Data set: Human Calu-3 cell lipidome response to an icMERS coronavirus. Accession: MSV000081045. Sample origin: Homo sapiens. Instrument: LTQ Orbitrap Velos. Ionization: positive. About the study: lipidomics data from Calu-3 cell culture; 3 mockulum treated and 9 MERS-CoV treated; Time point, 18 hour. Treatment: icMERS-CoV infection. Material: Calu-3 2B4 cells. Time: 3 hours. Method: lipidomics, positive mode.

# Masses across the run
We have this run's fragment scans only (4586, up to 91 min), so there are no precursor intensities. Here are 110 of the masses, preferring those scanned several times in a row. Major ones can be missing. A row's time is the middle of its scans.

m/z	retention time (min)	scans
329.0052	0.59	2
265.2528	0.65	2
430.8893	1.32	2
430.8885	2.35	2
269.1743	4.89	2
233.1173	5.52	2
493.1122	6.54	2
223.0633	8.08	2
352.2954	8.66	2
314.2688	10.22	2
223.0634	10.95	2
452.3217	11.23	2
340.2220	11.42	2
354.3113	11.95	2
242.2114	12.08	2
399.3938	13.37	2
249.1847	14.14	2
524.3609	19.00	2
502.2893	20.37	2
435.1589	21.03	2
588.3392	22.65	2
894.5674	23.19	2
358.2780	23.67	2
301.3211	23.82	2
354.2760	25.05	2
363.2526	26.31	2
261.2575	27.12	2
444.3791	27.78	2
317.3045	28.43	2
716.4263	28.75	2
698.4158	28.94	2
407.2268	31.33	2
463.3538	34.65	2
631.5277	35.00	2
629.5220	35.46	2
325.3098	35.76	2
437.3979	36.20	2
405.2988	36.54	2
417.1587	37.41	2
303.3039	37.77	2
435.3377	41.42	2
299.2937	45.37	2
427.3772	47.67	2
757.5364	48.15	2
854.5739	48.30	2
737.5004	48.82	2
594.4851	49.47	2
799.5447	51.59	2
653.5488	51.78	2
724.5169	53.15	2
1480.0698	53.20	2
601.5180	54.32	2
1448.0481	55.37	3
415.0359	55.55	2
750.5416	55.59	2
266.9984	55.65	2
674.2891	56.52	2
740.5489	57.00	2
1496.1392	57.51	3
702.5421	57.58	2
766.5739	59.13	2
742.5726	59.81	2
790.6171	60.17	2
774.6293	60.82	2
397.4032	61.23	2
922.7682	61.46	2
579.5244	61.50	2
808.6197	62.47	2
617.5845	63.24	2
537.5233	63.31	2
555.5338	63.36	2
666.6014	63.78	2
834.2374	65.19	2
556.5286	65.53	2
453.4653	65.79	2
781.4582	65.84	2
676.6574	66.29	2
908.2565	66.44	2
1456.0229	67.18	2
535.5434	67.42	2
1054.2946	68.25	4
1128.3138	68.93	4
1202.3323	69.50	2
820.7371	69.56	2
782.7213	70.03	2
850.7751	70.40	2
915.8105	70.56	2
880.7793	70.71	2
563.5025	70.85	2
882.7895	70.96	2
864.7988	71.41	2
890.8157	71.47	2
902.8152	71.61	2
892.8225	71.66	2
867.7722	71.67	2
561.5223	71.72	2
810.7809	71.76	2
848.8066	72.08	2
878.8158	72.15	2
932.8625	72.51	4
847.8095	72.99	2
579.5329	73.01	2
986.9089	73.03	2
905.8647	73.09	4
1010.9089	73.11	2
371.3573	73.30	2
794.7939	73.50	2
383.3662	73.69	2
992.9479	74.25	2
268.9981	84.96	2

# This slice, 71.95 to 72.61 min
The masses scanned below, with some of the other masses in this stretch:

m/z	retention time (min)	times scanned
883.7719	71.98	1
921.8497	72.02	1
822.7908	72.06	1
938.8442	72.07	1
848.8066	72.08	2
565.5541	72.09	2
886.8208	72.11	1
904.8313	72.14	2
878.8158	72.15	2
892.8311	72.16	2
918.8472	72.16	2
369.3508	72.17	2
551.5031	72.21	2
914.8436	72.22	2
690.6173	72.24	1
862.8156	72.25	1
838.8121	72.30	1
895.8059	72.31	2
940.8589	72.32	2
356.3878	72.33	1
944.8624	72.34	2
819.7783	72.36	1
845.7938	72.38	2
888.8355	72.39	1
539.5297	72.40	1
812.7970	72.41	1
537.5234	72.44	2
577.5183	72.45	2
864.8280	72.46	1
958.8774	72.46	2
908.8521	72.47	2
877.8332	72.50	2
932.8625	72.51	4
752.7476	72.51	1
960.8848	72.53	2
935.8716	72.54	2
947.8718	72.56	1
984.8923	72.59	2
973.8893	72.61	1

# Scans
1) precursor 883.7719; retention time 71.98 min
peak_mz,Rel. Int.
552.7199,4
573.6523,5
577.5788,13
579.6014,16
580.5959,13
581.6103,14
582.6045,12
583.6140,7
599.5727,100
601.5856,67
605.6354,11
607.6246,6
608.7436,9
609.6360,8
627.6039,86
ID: Ion C55H104NaO6+, likely [M+Na]+ of C55H104O6; structure open. Likely class: Glycerolipids. A better scan would help confirm this.
Peaks: m/z 580.5959 C42H76+•; m/z 599.5727 C39H76NaO2+; m/z 627.6039 C41H80NaO2+

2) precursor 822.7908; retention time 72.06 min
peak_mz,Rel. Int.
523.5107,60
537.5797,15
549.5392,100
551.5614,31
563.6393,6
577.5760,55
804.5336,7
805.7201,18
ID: Best ion formula, uncertain: C52H104NO5+. A better scan would help confirm this.

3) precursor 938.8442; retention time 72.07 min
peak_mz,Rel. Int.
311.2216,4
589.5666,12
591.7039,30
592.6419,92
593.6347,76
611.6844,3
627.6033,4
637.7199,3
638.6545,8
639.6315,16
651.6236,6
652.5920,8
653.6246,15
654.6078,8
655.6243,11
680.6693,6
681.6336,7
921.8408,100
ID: Best ion formula, uncertain: C61H110NO5+. What was isolated is the M+2 isotope of that ion.

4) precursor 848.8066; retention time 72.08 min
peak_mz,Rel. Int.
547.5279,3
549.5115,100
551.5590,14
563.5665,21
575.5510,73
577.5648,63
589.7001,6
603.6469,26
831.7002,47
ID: Best ion formula, uncertain: C54H106NO5+. A better scan would help confirm this.

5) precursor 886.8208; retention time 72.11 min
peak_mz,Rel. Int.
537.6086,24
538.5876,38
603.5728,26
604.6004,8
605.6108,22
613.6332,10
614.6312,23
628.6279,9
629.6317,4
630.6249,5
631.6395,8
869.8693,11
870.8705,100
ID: Best ion formula, uncertain: C57H108NO5+.

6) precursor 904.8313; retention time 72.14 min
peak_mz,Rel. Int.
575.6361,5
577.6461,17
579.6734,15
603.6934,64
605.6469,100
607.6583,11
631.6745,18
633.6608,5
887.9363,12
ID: Best ion formula, uncertain: C57H110NO6+. A better scan would help confirm this.

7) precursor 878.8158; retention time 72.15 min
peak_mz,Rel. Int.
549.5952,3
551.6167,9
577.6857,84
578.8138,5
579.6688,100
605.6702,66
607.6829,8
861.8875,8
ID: Best ion formula, uncertain: C55H108NO6+. A better scan would help confirm this.

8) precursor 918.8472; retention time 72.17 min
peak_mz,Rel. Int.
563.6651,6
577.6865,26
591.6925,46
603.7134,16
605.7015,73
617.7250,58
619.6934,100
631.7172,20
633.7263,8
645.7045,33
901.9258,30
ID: Best ion formula, uncertain: C58H112NO6+.

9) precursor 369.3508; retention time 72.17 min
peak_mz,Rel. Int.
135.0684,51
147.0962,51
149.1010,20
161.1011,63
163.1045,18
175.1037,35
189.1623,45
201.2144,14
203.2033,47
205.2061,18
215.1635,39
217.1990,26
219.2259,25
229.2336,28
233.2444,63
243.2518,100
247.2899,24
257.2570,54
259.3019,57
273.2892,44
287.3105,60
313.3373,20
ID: Best ion formula, uncertain: C27H45+. A better scan would help confirm this. Some main peaks are unassigned, so the spectrum may be mixed.

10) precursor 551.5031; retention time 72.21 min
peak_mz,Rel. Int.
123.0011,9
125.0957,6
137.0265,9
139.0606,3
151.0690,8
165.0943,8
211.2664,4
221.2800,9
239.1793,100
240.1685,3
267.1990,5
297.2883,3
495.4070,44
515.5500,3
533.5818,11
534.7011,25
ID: Composition C35H67O4+; not identified further. Likely class: Glycerolipids. A better scan would help confirm this.
Peaks: m/z 125.0957 C8H13O+; m/z 239.1793 C18H23+

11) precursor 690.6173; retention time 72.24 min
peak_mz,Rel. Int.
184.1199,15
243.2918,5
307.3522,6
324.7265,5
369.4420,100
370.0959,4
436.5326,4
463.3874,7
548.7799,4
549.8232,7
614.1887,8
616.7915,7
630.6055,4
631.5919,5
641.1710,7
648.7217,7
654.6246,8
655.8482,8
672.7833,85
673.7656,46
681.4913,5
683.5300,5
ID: Best ion formula, uncertain: C47H80NO2+. A better scan would help confirm this.

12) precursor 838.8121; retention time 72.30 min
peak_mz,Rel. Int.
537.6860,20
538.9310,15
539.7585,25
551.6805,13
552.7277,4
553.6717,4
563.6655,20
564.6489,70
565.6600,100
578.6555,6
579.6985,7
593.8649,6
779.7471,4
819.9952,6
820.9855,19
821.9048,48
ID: Best ion formula, uncertain: C53H106NO5+. What was isolated is the M+2 isotope of that ion.

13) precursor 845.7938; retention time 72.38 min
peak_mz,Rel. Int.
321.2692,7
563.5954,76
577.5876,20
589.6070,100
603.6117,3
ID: Best ion formula, uncertain: C55H105O5+. A better scan would help confirm this.

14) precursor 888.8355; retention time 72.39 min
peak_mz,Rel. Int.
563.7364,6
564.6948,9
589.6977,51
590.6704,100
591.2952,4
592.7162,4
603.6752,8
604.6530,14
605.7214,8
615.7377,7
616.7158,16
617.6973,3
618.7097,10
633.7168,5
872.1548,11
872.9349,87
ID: Best ion formula, uncertain: C57H110NO5+. A better scan would help confirm this.

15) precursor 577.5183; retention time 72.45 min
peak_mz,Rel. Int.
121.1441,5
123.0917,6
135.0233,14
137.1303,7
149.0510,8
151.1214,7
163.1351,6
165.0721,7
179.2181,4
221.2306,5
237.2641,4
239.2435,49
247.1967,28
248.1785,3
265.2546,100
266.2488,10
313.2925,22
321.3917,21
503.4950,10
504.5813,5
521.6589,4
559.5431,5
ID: Best ion formula, uncertain: C37H69O4+. A better scan would help confirm this.

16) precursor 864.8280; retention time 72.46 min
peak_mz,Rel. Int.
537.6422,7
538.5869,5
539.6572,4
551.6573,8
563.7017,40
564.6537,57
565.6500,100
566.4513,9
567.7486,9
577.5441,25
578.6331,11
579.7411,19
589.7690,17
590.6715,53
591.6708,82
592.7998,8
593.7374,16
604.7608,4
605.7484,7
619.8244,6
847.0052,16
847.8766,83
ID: Best ion formula, uncertain: C55H108NO5+. What was isolated is the M+2 isotope of that ion.

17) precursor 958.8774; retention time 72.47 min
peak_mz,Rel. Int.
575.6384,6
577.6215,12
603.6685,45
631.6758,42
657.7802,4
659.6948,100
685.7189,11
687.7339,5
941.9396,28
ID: Best ion formula, uncertain: C61H116NO6+. A better scan would help confirm this.
Peaks: m/z 631.6758 C44H87O+

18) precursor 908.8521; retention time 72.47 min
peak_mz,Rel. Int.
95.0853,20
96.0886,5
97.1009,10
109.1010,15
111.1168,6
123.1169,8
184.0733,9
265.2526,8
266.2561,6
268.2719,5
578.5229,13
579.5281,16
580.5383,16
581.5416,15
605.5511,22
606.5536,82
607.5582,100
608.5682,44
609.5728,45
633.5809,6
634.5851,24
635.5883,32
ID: Best ion formula, uncertain: C57H112NO6+. What was isolated is the M+2 isotope of that ion.

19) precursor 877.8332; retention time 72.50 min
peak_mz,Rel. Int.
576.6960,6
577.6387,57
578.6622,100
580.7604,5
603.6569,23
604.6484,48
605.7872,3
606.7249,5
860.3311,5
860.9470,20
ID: Best ion formula, uncertain: C55H109N2O5+. Another ion of the same compound would help confirm this.

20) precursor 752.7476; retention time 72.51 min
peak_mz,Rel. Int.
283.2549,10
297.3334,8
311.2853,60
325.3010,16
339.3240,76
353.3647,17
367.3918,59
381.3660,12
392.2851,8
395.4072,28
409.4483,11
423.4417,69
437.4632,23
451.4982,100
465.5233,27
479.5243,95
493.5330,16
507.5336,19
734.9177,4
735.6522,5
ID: Best ion formula, uncertain: C48H98NO4+. A better scan would help confirm this.

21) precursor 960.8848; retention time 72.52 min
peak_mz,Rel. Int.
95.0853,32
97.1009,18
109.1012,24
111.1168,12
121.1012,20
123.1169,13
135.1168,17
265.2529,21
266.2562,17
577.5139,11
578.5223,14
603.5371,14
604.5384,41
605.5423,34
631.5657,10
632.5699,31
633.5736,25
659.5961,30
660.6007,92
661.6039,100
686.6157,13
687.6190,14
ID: Composition C61H116NO6+; not identified further. What was isolated is the M+2 isotope of that ion.

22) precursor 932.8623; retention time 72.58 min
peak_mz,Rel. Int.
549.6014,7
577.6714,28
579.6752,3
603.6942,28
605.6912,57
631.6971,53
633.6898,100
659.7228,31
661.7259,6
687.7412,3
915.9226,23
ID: Composition C59H114NO6+; not identified further.

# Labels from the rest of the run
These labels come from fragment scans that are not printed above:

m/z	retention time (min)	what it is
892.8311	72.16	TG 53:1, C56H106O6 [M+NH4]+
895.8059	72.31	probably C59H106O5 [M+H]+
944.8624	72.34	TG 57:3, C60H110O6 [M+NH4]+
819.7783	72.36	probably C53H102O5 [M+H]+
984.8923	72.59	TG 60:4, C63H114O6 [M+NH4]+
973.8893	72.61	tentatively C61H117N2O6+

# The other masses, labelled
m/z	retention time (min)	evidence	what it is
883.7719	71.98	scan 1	probably C55H104O6 [M+Na]+
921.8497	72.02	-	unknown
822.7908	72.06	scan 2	tentatively C52H104NO5+
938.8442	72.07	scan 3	perhaps an isotope peak of C61H110NO5+
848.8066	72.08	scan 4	tentatively C54H106NO5+
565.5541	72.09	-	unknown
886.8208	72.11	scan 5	tentatively C57H108NO5+
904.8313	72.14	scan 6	tentatively C57H110NO6+
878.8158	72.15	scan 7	tentatively C55H108NO6+
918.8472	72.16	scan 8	tentatively C58H112NO6+
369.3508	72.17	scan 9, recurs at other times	tentatively C27H45+ (the spectrum may be mixed) (perhaps background, or a peak's tail)
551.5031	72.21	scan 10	probably C35H67O4+
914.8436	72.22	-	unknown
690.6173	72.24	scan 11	tentatively C47H80NO2+
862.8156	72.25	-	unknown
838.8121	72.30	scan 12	perhaps an isotope peak of C53H106NO5+
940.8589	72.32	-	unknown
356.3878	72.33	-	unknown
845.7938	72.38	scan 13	tentatively C55H105O5+
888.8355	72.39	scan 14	tentatively C57H110NO5+
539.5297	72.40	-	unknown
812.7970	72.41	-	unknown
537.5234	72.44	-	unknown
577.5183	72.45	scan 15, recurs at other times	tentatively C37H69O4+ (perhaps background, or a peak's tail)
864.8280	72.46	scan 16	perhaps an isotope peak of C55H108NO5+
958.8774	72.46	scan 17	tentatively C61H116NO6+
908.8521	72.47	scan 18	perhaps an isotope peak of C57H112NO6+
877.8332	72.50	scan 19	tentatively C55H109N2O5+
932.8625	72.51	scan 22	probably C59H114NO6+
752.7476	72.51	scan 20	tentatively C48H98NO4+
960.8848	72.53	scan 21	perhaps an isotope peak of C61H116NO6+
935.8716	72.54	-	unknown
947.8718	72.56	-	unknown